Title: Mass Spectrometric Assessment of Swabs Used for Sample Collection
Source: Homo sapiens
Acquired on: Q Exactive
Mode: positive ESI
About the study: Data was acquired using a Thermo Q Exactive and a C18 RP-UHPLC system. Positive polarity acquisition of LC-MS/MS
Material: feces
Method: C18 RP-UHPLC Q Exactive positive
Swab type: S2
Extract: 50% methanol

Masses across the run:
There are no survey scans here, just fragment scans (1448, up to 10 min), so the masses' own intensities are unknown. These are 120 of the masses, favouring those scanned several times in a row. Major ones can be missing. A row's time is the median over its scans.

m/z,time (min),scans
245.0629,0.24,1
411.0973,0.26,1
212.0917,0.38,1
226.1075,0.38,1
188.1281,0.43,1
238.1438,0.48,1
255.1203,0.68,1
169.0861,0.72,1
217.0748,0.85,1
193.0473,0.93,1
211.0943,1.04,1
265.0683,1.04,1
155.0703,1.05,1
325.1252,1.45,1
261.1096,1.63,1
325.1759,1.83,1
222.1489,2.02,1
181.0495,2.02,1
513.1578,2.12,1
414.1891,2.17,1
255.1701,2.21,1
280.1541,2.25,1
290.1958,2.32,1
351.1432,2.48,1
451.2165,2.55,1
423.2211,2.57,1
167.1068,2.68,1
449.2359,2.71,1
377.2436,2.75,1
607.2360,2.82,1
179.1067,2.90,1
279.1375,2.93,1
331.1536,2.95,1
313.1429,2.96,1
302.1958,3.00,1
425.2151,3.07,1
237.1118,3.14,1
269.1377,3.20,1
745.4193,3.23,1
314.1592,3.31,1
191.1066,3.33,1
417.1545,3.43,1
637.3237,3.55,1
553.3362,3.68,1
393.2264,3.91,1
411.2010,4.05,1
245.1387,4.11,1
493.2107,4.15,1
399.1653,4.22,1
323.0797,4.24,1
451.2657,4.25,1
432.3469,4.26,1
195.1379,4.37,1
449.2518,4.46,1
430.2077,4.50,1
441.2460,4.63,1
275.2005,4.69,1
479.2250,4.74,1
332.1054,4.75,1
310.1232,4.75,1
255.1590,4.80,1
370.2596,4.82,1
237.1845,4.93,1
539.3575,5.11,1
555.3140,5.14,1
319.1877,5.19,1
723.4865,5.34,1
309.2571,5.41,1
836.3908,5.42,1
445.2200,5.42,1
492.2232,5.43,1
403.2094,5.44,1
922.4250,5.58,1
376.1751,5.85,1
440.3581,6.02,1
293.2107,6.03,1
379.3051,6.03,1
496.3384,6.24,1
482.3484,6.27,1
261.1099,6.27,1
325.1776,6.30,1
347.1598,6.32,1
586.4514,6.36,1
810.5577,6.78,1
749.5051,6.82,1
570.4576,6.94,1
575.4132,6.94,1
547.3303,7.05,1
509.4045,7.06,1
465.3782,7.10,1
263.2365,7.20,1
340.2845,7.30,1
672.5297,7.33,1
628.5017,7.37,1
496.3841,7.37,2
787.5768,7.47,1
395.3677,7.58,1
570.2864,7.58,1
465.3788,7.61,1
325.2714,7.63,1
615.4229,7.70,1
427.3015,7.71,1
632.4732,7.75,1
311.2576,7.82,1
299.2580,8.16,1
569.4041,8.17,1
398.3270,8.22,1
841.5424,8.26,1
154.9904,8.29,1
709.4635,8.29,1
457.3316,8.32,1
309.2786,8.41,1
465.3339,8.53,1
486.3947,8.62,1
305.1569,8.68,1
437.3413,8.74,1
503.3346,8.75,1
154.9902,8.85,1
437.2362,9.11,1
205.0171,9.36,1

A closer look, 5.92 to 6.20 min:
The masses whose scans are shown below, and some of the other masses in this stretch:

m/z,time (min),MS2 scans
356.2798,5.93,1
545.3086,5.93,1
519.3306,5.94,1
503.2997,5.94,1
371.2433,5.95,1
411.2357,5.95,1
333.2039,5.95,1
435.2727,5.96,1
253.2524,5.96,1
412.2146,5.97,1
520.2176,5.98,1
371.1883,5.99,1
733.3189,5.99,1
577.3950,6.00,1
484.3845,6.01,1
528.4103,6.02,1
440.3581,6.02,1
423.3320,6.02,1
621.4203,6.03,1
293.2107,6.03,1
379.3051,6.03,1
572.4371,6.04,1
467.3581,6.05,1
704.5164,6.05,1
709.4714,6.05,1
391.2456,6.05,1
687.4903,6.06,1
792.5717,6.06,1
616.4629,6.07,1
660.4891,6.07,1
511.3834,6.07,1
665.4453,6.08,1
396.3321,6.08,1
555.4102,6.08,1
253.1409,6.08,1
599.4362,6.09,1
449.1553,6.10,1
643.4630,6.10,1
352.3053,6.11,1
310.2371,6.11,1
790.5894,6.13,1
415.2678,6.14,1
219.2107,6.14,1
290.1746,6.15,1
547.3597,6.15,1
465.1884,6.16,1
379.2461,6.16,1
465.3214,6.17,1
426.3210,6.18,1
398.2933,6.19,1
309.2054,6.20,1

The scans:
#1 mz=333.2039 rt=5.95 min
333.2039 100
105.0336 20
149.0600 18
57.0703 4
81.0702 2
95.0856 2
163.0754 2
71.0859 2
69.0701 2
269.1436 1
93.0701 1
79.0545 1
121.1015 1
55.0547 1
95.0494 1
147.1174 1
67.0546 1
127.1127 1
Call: Best ion formula, uncertain: C18H30NaO4+. Another ion of the same compound would help confirm this. Estimated probability 0.87.
Peak formulas, by exact mass: 333.2039 precursor; 163.0754 C10H11O2+; 149.0600 C9H9O2+; 147.1174 C11H15+; 127.1127 C8H15O+; 121.1015 C9H13+; 105.0336 C7H5O+; 95.0856 C7H11+; 95.0494 C6H7O+; 93.0701 C7H9+; 81.0702 C6H9+; 79.0545 C6H7+; 71.0859 C5H11+; 69.0701 C5H9+; 67.0546 C5H7+; 57.0703 C4H9+; 55.0547 C4H7+

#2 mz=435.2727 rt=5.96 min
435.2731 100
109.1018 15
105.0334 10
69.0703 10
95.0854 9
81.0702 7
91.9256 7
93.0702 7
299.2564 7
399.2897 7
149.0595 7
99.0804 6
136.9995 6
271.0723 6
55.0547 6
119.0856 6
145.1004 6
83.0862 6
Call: Fragments with one fitting formula: 119.0856 C9H11+, 109.1018 C8H13+, 99.0804 C6H11O+, 95.0854 C7H11+, 93.0702 C7H9+, 83.0862 C6H11+, 81.0702 C6H9+, 69.0703 C5H9+, 55.0547 C4H7+.

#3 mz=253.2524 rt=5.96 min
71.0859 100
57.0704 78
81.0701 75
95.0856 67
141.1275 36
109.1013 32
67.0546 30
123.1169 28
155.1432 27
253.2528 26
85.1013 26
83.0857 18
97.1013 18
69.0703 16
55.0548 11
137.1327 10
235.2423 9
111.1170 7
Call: The ion is C17H33O+. Estimated probability 1.00. Likely class: Fatty Acyls.
Peak formulas, by exact mass: 253.2528 precursor; 235.2423 C17H31+; 155.1432 C10H19O+; 141.1275 C9H17O+; 137.1327 C10H17+; 123.1169 C9H15+; 111.1170 C8H15+; 109.1013 C8H13+; 97.1013 C7H13+; 95.0856 C7H11+; 85.1013 C6H13+; 83.0857 C6H11+; 81.0701 C6H9+; 71.0859 C5H11+; 69.0703 C5H9+; 67.0546 C5H7+; 57.0704 C4H9+; 55.0548 C4H7+

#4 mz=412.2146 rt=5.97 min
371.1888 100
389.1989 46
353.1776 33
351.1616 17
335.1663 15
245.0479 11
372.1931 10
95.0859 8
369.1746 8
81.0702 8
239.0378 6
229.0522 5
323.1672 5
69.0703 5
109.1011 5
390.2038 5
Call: Fragments with one fitting formula: 95.0859 C7H11+, 81.0702 C6H9+.

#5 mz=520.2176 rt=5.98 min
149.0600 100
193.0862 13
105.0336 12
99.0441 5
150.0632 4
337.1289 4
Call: Ion C26H34NO10+, likely [M+NH4]+ of C26H30O10; structure open. Estimated probability 0.97. Likely class: Benzene and substituted derivatives.
Structure candidates for C26H30O10 [M+NH4]+, most likely first: 0.23 O=C(CCC(=O)OCCOCCOC(=O)c1ccccc1)OCCOCCOC(=O)c1ccccc1 (in silico); 0.77 not listed
Peak formulas, by exact mass: 193.0862 C11H13O3+; 149.0600 C9H9O2+; 105.0336 C7H5O+; 99.0441 C5H7O2+

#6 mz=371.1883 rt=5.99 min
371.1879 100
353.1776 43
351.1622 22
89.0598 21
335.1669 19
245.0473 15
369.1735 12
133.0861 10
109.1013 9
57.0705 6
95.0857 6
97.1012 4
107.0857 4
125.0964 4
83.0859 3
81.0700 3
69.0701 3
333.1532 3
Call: The ion is best explained as C19H31O5S+.
Peak formulas, by exact mass: 371.1879 precursor; 353.1776 C19H29O4S+; 335.1669 C19H27O3S+; 245.0473 C10H13O5S+; 125.0964 C8H13O+; 109.1013 C8H13+; 107.0857 C8H11+; 97.1012 C7H13+; 95.0857 C7H11+; 83.0859 C6H11+; 81.0700 C6H9+; 69.0701 C5H9+; 57.0705 C4H9+

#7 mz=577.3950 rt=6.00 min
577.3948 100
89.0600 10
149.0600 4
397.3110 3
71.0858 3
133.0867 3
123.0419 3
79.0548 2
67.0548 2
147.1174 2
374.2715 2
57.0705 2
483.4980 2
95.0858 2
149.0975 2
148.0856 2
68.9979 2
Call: Fragments with one fitting formula: 147.1174 C11H15+, 133.0867 C6H13O3+, 95.0858 C7H11+, 89.0600 C4H9O2+, 79.0548 C6H7+, 71.0858 C5H11+, 67.0548 C5H7+, 57.0705 C4H9+.

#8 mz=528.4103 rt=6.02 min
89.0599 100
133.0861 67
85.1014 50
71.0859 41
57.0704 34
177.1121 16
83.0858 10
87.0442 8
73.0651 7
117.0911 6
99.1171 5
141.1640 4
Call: [M+NH4]+ of C26H54O9; probably CCCCCCCCCCOCCOCCOCCOCCOCCOCCOCCOCCO or a near isomer. Estimated probability 0.71.
Peak formulas, by exact mass: 177.1121 C8H17O4+; 141.1640 C10H21+; 133.0861 C6H13O3+; 117.0911 C6H13O2+; 99.1171 C7H15+; 89.0599 C4H9O2+; 87.0442 C4H7O2+; 85.1014 C6H13+; 83.0858 C6H11+; 73.0651 C4H9O+; 71.0859 C5H11+; 57.0704 C4H9+

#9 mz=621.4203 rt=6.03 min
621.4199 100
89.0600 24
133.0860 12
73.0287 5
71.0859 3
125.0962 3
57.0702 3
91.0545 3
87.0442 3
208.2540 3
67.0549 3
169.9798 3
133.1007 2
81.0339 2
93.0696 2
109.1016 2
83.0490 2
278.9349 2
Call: Ion C30H62NaO11+, likely [M+Na]+ of C30H62O11; structure open. Another ion of the same compound would help confirm this. Estimated probability 0.75.
Peak formulas, by exact mass: 621.4199 precursor; 133.1007 C10H13+; 133.0860 C6H13O3+; 125.0962 C8H13O+; 109.1016 C8H13+; 93.0696 C7H9+; 91.0545 C7H7+; 89.0600 C4H9O2+; 87.0442 C4H7O2+; 83.0490 C5H7O+; 81.0339 C5H5O+; 73.0287 C3H5O2+; 71.0859 C5H11+; 67.0549 C5H7+; 57.0702 C4H9+

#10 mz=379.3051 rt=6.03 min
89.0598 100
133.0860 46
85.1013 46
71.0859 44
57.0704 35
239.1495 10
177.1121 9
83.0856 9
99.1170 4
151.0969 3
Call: The ion is C20H43O6+. Estimated probability 1.00. Likely class: Organooxygen compounds.
Peak formulas, by exact mass: 239.1495 C10H23O6+; 177.1121 C8H17O4+; 133.0860 C6H13O3+; 89.0598 C4H9O2+; 85.1013 C6H13+; 83.0856 C6H11+; 71.0859 C5H11+; 57.0704 C4H9+

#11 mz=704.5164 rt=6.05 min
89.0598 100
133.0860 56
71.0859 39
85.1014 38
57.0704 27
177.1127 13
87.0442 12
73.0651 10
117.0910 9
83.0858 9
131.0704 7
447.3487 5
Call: Tentatively CCCCCCCCCCOCCOCCOCCOCCOCCOCCOCCOCCOCCOCCOCCOCCO or a related isomer (C34H70O13, [M+NH4]+). Estimated probability 0.58.
Peak formulas, by exact mass: 177.1127 C8H17O4+; 133.0860 C6H13O3+; 131.0704 C6H11O3+; 117.0910 C6H13O2+; 89.0598 C4H9O2+; 87.0442 C4H7O2+; 85.1014 C6H13+; 83.0858 C6H11+; 73.0651 C4H9O+; 71.0859 C5H11+; 57.0704 C4H9+

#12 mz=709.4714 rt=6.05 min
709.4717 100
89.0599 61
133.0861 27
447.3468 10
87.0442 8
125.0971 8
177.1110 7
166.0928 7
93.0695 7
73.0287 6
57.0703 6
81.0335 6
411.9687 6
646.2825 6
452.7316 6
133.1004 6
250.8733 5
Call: Elutes with scan 11, and the two masses fit one molecule, C34H70O13, as [M+NH4]+ there and [M+Na]+ here. Tentatively CCCCCCCCCCOCCOCCOCCOCCOCCOCCOCCOCCOCCOCCOCCOCCO or a related isomer (C34H70O13, [M+Na]+). Another ion of the same compound would help confirm this. Estimated probability 0.52.
Peak formulas, by exact mass: 709.4717 precursor; 133.1004 C10H13+; 133.0861 C6H13O3+; 125.0971 C8H13O+; 93.0695 C7H9+; 89.0599 C4H9O2+; 87.0442 C4H7O2+; 81.0335 C5H5O+; 73.0287 C3H5O2+; 57.0703 C4H9+

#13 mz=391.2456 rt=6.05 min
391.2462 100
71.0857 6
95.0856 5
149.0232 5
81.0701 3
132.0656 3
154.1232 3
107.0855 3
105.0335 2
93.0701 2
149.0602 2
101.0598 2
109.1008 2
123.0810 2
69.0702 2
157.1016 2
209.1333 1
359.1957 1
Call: Best ion formula, uncertain: C21H36NaO5+. The call may need more than this one scan. Estimated probability 0.65.
Peak formulas, by exact mass: 391.2462 precursor; 209.1333 C16H17+; 157.1016 C12H13+; 149.0602 C9H9O2+; 149.0232 C8H5O3+; 123.0810 C8H11O+; 109.1008 C8H13+; 107.0855 C8H11+; 105.0335 C7H5O+; 101.0598 C5H9O2+; 95.0856 C7H11+; 93.0701 C7H9+; 81.0701 C6H9+; 71.0857 C5H11+; 69.0702 C5H9+

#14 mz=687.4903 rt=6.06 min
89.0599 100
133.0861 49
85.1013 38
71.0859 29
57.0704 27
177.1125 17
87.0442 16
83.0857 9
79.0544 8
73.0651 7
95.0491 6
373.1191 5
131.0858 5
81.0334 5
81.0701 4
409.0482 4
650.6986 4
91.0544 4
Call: Comes out with scan 11, and together they fit one molecule, C34H70O13, as [M+NH4]+ there and [M+H]+ here. The ion is then C34H71O13+.
Structure candidates for C34H70O13 [M+H]+, most likely first: 0.48 CCCCCCCCCCOCCOCCOCCOCCOCCOCCOCCOCCOCCOCCOCCOCCO; 0.52 not listed
Peak formulas, by exact mass: 177.1125 C8H17O4+; 133.0861 C6H13O3+; 131.0858 C10H11+; 95.0491 C6H7O+; 89.0599 C4H9O2+; 87.0442 C4H7O2+; 85.1013 C6H13+; 83.0857 C6H11+; 81.0701 C6H9+; 81.0334 C5H5O+; 79.0544 C6H7+; 73.0651 C4H9O+; 71.0859 C5H11+; 57.0704 C4H9+

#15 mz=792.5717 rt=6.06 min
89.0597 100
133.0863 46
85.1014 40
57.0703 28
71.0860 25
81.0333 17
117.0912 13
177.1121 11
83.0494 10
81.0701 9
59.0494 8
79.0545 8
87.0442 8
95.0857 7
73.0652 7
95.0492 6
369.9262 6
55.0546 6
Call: Tentatively CCCCCCCCCCOCCOCCOCCOCCOCCOCCOCCOCCOCCOCCOCCOCCOCCOCCO or a related isomer (C38H78O15, [M+NH4]+). Estimated probability 0.67.
Peak formulas, by exact mass: 177.1121 C8H17O4+; 133.0863 C6H13O3+; 117.0912 C6H13O2+; 95.0857 C7H11+; 95.0492 C6H7O+; 89.0597 C4H9O2+; 87.0442 C4H7O2+; 85.1014 C6H13+; 83.0494 C5H7O+; 81.0701 C6H9+; 81.0333 C5H5O+; 79.0545 C6H7+; 73.0652 C4H9O+; 71.0860 C5H11+; 59.0494 C3H7O+; 57.0703 C4H9+; 55.0546 C4H7+

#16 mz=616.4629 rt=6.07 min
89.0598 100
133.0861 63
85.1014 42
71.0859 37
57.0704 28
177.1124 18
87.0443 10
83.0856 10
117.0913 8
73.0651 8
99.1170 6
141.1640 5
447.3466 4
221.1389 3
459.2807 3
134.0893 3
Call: Appears at about the same time as scan 9, and the two masses fit one molecule, C30H62O11, as [M+Na]+ there and [M+NH4]+ here. The ion is then C30H66NO11+.
Peak formulas, by exact mass: 221.1389 C10H21O5+; 177.1124 C8H17O4+; 133.0861 C6H13O3+; 117.0913 C6H13O2+; 99.1170 C7H15+; 89.0598 C4H9O2+; 87.0443 C4H7O2+; 85.1014 C6H13+; 83.0856 C6H11+; 73.0651 C4H9O+; 71.0859 C5H11+; 57.0704 C4H9+

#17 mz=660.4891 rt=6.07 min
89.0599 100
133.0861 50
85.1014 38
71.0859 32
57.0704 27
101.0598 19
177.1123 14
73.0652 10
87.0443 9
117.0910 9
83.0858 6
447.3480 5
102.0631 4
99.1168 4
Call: Tentatively CCCCCCCCCCOCCOCCOCCOCCOCCOCCOCCOCCOCCOCCOCCO or a related isomer (C32H66O12, [M+NH4]+). Estimated probability 0.60. Likely class: Organooxygen compounds.
Peak formulas, by exact mass: 177.1123 C8H17O4+; 133.0861 C6H13O3+; 117.0910 C6H13O2+; 101.0598 C5H9O2+; 99.1168 C7H15+; 89.0599 C4H9O2+; 87.0443 C4H7O2+; 85.1014 C6H13+; 83.0858 C6H11+; 73.0652 C4H9O+; 71.0859 C5H11+; 57.0704 C4H9+

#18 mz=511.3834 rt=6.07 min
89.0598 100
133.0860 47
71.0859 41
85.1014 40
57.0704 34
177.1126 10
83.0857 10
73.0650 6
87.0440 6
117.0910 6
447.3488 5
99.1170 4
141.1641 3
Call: Elutes with scan 8, and the two masses fit one molecule, C26H54O9, as [M+NH4]+ there and [M+H]+ here. Tentatively CCCCCCCCCCOCCOCCOCCOCCOCCOCCOCCOCCO or a related isomer (C26H54O9, [M+H]+). Estimated probability 0.62. Likely class: Organooxygen compounds.
Peak formulas, by exact mass: 177.1126 C8H17O4+; 133.0860 C6H13O3+; 117.0910 C6H13O2+; 99.1170 C7H15+; 89.0598 C4H9O2+; 87.0440 C4H7O2+; 85.1014 C6H13+; 83.0857 C6H11+; 73.0650 C4H9O+; 71.0859 C5H11+; 57.0704 C4H9+

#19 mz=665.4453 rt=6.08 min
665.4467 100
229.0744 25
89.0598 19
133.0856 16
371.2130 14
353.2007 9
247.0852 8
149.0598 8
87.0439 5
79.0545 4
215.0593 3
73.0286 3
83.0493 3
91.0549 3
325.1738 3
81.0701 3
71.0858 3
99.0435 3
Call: Elutes with scan 17, and together they fit one molecule, C32H66O12, as [M+NH4]+ there and [M+Na]+ here. So this ion is probably C32H66NaO12+.
Peak formulas, by exact mass: 665.4467 precursor; 149.0598 C9H9O2+; 133.0856 C6H13O3+; 99.0435 C5H7O2+; 91.0549 C7H7+; 89.0598 C4H9O2+; 87.0439 C4H7O2+; 83.0493 C5H7O+; 81.0701 C6H9+; 79.0545 C6H7+; 73.0286 C3H5O2+; 71.0858 C5H11+

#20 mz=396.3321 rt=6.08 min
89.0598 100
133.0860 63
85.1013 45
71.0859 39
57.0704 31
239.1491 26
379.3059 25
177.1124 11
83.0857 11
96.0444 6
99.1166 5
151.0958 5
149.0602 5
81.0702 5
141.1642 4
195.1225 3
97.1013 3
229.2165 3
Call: Tentatively 2-[2-[2-[2-(2-decoxyethoxy)ethoxy]ethoxy]ethoxy]ethanol, CCCCCCCCCCOCCOCCOCCOCCOCCO or a related isomer (C20H42O6, [M+NH4]+). Estimated probability 0.52. Likely class: Organooxygen compounds.
Peak formulas, by exact mass: 379.3059 C20H43O6+; 239.1491 C10H23O6+; 177.1124 C8H17O4+; 151.0958 C6H15O4+; 133.0860 C6H13O3+; 99.1166 C7H15+; 89.0598 C4H9O2+; 85.1013 C6H13+; 83.0857 C6H11+; 81.0702 C6H9+; 71.0859 C5H11+; 57.0704 C4H9+

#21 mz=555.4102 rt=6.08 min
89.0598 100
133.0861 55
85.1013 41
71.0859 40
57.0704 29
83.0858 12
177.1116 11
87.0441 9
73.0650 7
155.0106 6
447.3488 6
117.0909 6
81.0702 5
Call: Tentatively CCCCCCCCCCOCCOCCOCCOCCOCCOCCOCCOCCOCCO or a related isomer (C28H58O10, [M+H]+). Estimated probability 0.52. Likely class: Organooxygen compounds.
Peak formulas, by exact mass: 177.1116 C8H17O4+; 133.0861 C6H13O3+; 117.0909 C6H13O2+; 89.0598 C4H9O2+; 87.0441 C4H7O2+; 85.1013 C6H13+; 83.0858 C6H11+; 81.0702 C6H9+; 73.0650 C4H9O+; 71.0859 C5H11+; 57.0704 C4H9+

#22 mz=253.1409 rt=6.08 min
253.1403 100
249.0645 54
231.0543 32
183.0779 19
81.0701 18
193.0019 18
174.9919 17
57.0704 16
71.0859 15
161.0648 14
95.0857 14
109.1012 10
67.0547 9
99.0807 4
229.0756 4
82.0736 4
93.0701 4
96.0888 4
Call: Best ion formula, uncertain: C12H22NaO4+. This scan alone may not settle the call.

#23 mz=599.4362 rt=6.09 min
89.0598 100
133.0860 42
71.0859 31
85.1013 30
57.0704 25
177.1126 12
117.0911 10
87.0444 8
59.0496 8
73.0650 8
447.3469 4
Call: Elutes with scan 9, and the two masses fit one molecule, C30H62O11, as [M+Na]+ there and [M+H]+ here. Tentatively CCCCCCCCCCOCCOCCOCCOCCOCCOCCOCCOCCOCCOCCO or a related isomer (C30H62O11, [M+H]+). Estimated probability 0.60. Likely class: Organooxygen compounds.
Peak formulas, by exact mass: 177.1126 C8H17O4+; 133.0860 C6H13O3+; 117.0911 C6H13O2+; 89.0598 C4H9O2+; 87.0444 C4H7O2+; 85.1013 C6H13+; 73.0650 C4H9O+; 71.0859 C5H11+; 59.0496 C3H7O+; 57.0704 C4H9+

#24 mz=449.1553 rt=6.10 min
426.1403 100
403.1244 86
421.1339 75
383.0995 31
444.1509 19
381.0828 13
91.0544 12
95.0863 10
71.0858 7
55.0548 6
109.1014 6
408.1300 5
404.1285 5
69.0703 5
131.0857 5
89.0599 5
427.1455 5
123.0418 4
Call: Fragments with one fitting formula: 109.1014 C8H13+, 95.0863 C7H11+, 91.0544 C7H7+, 71.0858 C5H11+, 55.0548 C4H7+.

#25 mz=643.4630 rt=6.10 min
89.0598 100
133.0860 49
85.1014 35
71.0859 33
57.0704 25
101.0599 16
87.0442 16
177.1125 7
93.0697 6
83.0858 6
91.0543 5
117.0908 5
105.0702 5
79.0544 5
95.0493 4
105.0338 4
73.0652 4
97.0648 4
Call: Appears at about the same time as scan 17, and together they fit one molecule, C32H66O12, as [M+NH4]+ there and [M+H]+ here. The ion is then C32H67O12+.
Structure candidates for C32H66O12 [M+H]+, most likely first: 0.49 CCCCCCCCCCOCCOCCOCCOCCOCCOCCOCCOCCOCCOCCOCCO; 0.51 not listed
Peak formulas, by exact mass: 177.1125 C8H17O4+; 133.0860 C6H13O3+; 117.0908 C6H13O2+; 105.0702 C8H9+; 105.0338 C7H5O+; 101.0599 C5H9O2+; 95.0493 C6H7O+; 93.0697 C7H9+; 91.0543 C7H7+; 89.0598 C4H9O2+; 87.0442 C4H7O2+; 85.1014 C6H13+; 83.0858 C6H11+; 79.0544 C6H7+; 71.0859 C5H11+; 57.0704 C4H9+

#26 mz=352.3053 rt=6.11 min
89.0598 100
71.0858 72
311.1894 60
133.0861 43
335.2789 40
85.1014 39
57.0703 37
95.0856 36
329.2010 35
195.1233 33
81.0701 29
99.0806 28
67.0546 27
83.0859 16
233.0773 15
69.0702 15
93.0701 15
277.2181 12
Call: Tentatively 2-[2-[2-(2-decoxyethoxy)ethoxy]ethoxy]ethanol, CCCCCCCCCCOCCOCCOCCOCCO or a related isomer (C18H38O5, [M+NH4]+). Estimated probability 0.51.
Structure candidates for C18H38O5 [M+NH4]+, most likely first: 0.44 2-[2-[2-(2-decoxyethoxy)ethoxy]ethoxy]ethanol, CCCCCCCCCCOCCOCCOCCOCCO; 0.04 2-[2-[2-[2-(8-methylnonoxy)ethoxy]ethoxy]ethoxy]ethanol, CC(C)CCCCCCCOCCOCCOCCOCCO; 0.52 not listed
Peak formulas, by exact mass: 335.2789 C18H39O5+; 195.1233 C8H19O5+; 99.0806 C6H11O+; 95.0856 C7H11+; 93.0701 C7H9+; 85.1014 C6H13+; 83.0859 C6H11+; 81.0701 C6H9+; 71.0858 C5H11+; 69.0702 C5H9+; 67.0546 C5H7+; 57.0703 C4H9+

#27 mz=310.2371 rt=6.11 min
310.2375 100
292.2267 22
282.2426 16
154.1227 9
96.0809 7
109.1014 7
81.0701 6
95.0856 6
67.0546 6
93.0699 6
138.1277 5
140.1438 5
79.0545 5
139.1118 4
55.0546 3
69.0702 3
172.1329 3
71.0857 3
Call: The ion is C18H32NO3+. Estimated probability 0.99.
Peak formulas, by exact mass: 310.2375 precursor; 292.2267 C18H30NO2+; 282.2426 C17H32NO2+; 172.1329 C9H18NO2+; 154.1227 C9H16NO+; 140.1438 C9H18N+; 139.1118 C9H15O+; 138.1277 C9H16N+; 109.1014 C8H13+; 96.0809 C6H10N+; 95.0856 C7H11+; 93.0699 C7H9+; 81.0701 C6H9+; 79.0545 C6H7+; 71.0857 C5H11+; 69.0702 C5H9+; 67.0546 C5H7+; 55.0546 C4H7+

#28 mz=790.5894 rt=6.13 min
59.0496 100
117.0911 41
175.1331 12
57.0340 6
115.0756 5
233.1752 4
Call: Likely CC(O)COC(C)COC(C)COC(C)COC(C)COC(C)COC(C)COC(C)COC(C)COC(C)COC(C)COC(C)COC(C)CO (C39H80O14, [M+NH4]+). Estimated probability 0.77. Likely class: Organooxygen compounds.
Structure candidates for C39H80O14 [M+NH4]+, most likely first: 0.77 CC(O)COC(C)COC(C)COC(C)COC(C)COC(C)COC(C)COC(C)COC(C)COC(C)COC(C)COC(C)COC(C)CO; 0.23 not listed
Peak formulas, by exact mass: 175.1331 C9H19O3+; 117.0911 C6H13O2+; 115.0756 C6H11O2+; 59.0496 C3H7O+; 57.0340 C3H5O+

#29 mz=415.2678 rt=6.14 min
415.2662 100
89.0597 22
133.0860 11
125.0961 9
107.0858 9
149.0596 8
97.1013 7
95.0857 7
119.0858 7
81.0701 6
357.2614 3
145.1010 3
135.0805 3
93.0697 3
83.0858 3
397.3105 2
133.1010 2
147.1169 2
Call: Fragments with one fitting formula: 147.1169 C11H15+, 145.1010 C11H13+, 135.0805 C9H11O+, 133.1010 C10H13+, 133.0860 C6H13O3+, 125.0961 C8H13O+, 119.0858 C9H11+, 107.0858 C8H11+, 97.1013 C7H13+, 95.0857 C7H11+, 93.0697 C7H9+, 89.0597 C4H9O2+, 83.0858 C6H11+, 81.0701 C6H9+. Formula candidates: C22H39O7+, score 0.48.

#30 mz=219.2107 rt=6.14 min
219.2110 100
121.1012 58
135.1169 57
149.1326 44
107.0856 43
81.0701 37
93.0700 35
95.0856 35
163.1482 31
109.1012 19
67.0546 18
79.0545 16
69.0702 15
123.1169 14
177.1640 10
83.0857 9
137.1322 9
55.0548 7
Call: The ion is C16H27+. Estimated probability 1.00.
Peak formulas, by exact mass: 219.2110 precursor; 177.1640 C13H21+; 163.1482 C12H19+; 149.1326 C11H17+; 137.1322 C10H17+; 135.1169 C10H15+; 123.1169 C9H15+; 121.1012 C9H13+; 109.1012 C8H13+; 107.0856 C8H11+; 95.0856 C7H11+; 93.0700 C7H9+; 83.0857 C6H11+; 81.0701 C6H9+; 79.0545 C6H7+; 69.0702 C5H9+; 67.0546 C5H7+; 55.0548 C4H7+

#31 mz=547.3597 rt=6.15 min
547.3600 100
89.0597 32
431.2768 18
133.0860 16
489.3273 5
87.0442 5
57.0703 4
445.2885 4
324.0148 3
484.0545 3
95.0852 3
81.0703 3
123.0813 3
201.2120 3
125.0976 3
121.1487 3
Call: Ion C30H52NaO7+, likely [M+Na]+ of C30H52O7; structure open. Estimated probability 0.82.
Peak formulas, by exact mass: 547.3600 precursor; 431.2768 C24H40NaO5+; 123.0813 C8H11O+; 95.0852 C7H11+; 87.0442 C4H7O2+; 81.0703 C6H9+; 57.0703 C4H9+

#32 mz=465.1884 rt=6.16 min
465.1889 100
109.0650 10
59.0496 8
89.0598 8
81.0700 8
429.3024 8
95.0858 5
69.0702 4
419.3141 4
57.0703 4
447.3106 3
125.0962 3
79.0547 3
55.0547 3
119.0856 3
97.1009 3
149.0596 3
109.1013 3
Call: Ion C25H30NaO7+, likely [M+Na]+ of C25H30O7; structure open. Another ion of the same compound would help confirm this. Estimated probability 0.77.
Peak formulas, by exact mass: 465.1889 precursor; 149.0596 C9H9O2+; 125.0962 C8H13O+; 119.0856 C9H11+; 109.1013 C8H13+; 109.0650 C7H9O+; 97.1009 C7H13+; 95.0858 C7H11+; 81.0700 C6H9+; 79.0547 C6H7+; 69.0702 C5H9+; 59.0496 C3H7O+; 57.0703 C4H9+; 55.0547 C4H7+

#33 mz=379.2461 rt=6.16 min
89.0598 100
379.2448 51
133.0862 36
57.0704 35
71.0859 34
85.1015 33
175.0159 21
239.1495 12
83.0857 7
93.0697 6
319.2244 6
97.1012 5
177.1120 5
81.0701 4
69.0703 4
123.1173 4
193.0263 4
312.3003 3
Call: Fragments with one fitting formula: 133.0862 C6H13O3+, 97.1012 C7H13+, 93.0697 C7H9+, 89.0598 C4H9O2+, 85.1015 C6H13+, 83.0857 C6H11+, 71.0859 C5H11+, 57.0704 C4H9+. Formula candidates: C22H35O5+, score 0.15; C16H36N4O4P+, score 0.09.

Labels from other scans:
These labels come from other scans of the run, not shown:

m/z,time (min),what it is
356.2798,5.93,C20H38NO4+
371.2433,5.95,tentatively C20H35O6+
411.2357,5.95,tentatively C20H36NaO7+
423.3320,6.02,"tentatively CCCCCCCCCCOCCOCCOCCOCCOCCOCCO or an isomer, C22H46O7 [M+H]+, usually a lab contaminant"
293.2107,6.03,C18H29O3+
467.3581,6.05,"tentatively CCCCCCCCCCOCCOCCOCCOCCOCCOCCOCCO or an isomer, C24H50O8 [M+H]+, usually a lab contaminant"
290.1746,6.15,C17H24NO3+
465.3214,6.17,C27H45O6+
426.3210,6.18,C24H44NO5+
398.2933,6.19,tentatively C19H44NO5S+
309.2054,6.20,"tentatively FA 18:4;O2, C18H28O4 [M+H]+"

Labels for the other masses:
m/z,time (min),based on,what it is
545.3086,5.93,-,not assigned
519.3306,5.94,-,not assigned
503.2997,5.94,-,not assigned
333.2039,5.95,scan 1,tentatively C18H30NaO4+
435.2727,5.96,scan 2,not assigned
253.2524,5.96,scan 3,C17H33O+
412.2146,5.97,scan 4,not assigned
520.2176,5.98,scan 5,probably C26H30O10 [M+NH4]+
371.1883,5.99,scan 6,C19H31O5S+
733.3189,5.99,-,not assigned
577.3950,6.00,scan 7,not assigned
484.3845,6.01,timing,"probably [M+NH4]+ of the molecule that gives 467.3581 (tentatively CCCCCCCCCCOCCOCCOCCOCCOCCOCCOCCO or an isomer), usually a lab contaminant"
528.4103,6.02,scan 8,"likely CCCCCCCCCCOCCOCCOCCOCCOCCOCCOCCOCCO or an isomer, C26H54O9 [M+NH4]+, usually a lab contaminant"
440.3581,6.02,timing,"probably [M+NH4]+ of the molecule that gives 423.3320 (tentatively CCCCCCCCCCOCCOCCOCCOCCOCCOCCO or an isomer), usually a lab contaminant"
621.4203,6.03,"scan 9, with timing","probably [M+Na]+ of the molecule that gives 599.4362 (tentatively CCCCCCCCCCOCCOCCOCCOCCOCCOCCOCCOCCOCCOCCO or an isomer), usually a lab contaminant"
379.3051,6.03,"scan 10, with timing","probably [M+H]+ of the molecule that gives 396.3321 (C20H42O6), usually a lab contaminant"
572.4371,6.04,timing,"probably [M+NH4]+ of the molecule that gives 555.4102 (tentatively CCCCCCCCCCOCCOCCOCCOCCOCCOCCOCCOCCOCCO or an isomer), usually a lab contaminant"
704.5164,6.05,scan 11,"tentatively CCCCCCCCCCOCCOCCOCCOCCOCCOCCOCCOCCOCCOCCOCCOCCO or an isomer, C34H70O13 [M+NH4]+, usually a lab contaminant"
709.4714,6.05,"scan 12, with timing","probably [M+Na]+ of the molecule that gives 704.5164 (C34H70O13), usually a lab contaminant"
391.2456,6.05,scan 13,tentatively C21H36NaO5+
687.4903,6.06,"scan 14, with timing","probably [M+H]+ of the molecule that gives 704.5164 (C34H70O13), usually a lab contaminant"
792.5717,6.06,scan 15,"tentatively CCCCCCCCCCOCCOCCOCCOCCOCCOCCOCCOCCOCCOCCOCCOCCOCCOCCO or an isomer, C38H78O15 [M+NH4]+, usually a lab contaminant"
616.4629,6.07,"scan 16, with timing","probably [M+NH4]+ of the molecule that gives 599.4362 (tentatively CCCCCCCCCCOCCOCCOCCOCCOCCOCCOCCOCCOCCOCCO or an isomer), usually a lab contaminant"
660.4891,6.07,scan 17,"tentatively CCCCCCCCCCOCCOCCOCCOCCOCCOCCOCCOCCOCCOCCOCCO or an isomer, C32H66O12 [M+NH4]+, usually a lab contaminant"
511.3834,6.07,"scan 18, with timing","probably [M+H]+ of the molecule that gives 528.4103 (likely CCCCCCCCCCOCCOCCOCCOCCOCCOCCOCCOCCO or an isomer), usually a lab contaminant"
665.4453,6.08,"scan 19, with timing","probably [M+Na]+ of the molecule that gives 660.4891 (tentatively CCCCCCCCCCOCCOCCOCCOCCOCCOCCOCCOCCOCCOCCOCCO or an isomer), usually a lab contaminant"
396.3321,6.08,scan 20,"tentatively 2-[2-[2-[2-(2-decoxyethoxy)ethoxy]ethoxy]ethoxy]ethanol or an isomer, C20H42O6 [M+NH4]+, usually a lab contaminant"
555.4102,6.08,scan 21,"tentatively CCCCCCCCCCOCCOCCOCCOCCOCCOCCOCCOCCOCCO or an isomer, C28H58O10 [M+H]+, usually a lab contaminant"
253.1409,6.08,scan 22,tentatively C12H22NaO4+
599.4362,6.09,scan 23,"tentatively CCCCCCCCCCOCCOCCOCCOCCOCCOCCOCCOCCOCCOCCO or an isomer, C30H62O11 [M+H]+, usually a lab contaminant"
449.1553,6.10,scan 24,not assigned
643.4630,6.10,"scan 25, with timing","probably [M+H]+ of the molecule that gives 660.4891 (tentatively CCCCCCCCCCOCCOCCOCCOCCOCCOCCOCCOCCOCCOCCOCCO or an isomer), usually a lab contaminant"
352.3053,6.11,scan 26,"tentatively 2-[2-[2-(2-decoxyethoxy)ethoxy]ethoxy]ethanol or an isomer, C18H38O5 [M+NH4]+, usually a lab contaminant"
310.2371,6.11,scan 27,C18H32NO3+
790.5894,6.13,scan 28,"likely CC(O)COC(C)COC(C)COC(C)COC(C)COC(C)COC(C)COC(C)COC(C)COC(C)COC(C)COC(C)COC(C)CO, C39H80O14 [M+NH4]+, usually a lab contaminant"
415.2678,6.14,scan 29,not assigned
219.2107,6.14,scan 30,C16H27+
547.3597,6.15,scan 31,probably C30H52O7 [M+Na]+
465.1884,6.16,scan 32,probably C25H30O7 [M+Na]+
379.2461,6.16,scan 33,not assigned

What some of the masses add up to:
- At 6.02 min, 2 masses probably come from one molecule, likely CCCCCCCCCCOCCOCCOCCOCCOCCOCCOCCOCCO or an isomer (C26H54O9), usually a lab contaminant: 528.4103 [M+NH4]+ and 511.3834 [M+H]+.
- At 6.02 min, 2 masses probably come from one molecule, tentatively CCCCCCCCCCOCCOCCOCCOCCOCCOCCO or an isomer (C22H46O7), usually a lab contaminant: 423.3320 [M+H]+ and 440.3581 [M+NH4]+.
- At 6.05 min, 2 masses probably come from one molecule, tentatively CCCCCCCCCCOCCOCCOCCOCCOCCOCCOCCO or an isomer (C24H50O8), usually a lab contaminant: 467.3581 [M+H]+ and 484.3845 [M+NH4]+.
- At 6.05 min, 3 masses probably come from one molecule, tentatively CCCCCCCCCCOCCOCCOCCOCCOCCOCCOCCOCCOCCOCCOCCOCCO or an isomer (C34H70O13), usually a lab contaminant: 704.5164 [M+NH4]+, 687.4903 [M+H]+ and 709.4714 [M+Na]+.
- At 6.07 min, 3 masses probably come from one molecule, tentatively CCCCCCCCCCOCCOCCOCCOCCOCCOCCOCCOCCOCCOCCOCCO or an isomer (C32H66O12), usually a lab contaminant: 660.4891 [M+NH4]+, 643.4630 [M+H]+ and 665.4453 [M+Na]+.
- At 6.08 min, 2 masses probably come from one molecule, tentatively 2-[2-[2-[2-(2-decoxyethoxy)ethoxy]ethoxy]ethoxy]ethanol or an isomer (C20H42O6), usually a lab contaminant: 396.3321 [M+NH4]+ and 379.3051 [M+H]+.
- At 6.08 min, 2 masses probably come from one molecule, tentatively CCCCCCCCCCOCCOCCOCCOCCOCCOCCOCCOCCOCCO or an isomer (C28H58O10), usually a lab contaminant: 555.4102 [M+H]+ and 572.4371 [M+NH4]+.
- At 6.09 min, 3 masses probably come from one molecule, tentatively CCCCCCCCCCOCCOCCOCCOCCOCCOCCOCCOCCOCCOCCO or an isomer (C30H62O11), usually a lab contaminant: 599.4362 [M+H]+, 621.4203 [M+Na]+ and 616.4629 [M+NH4]+.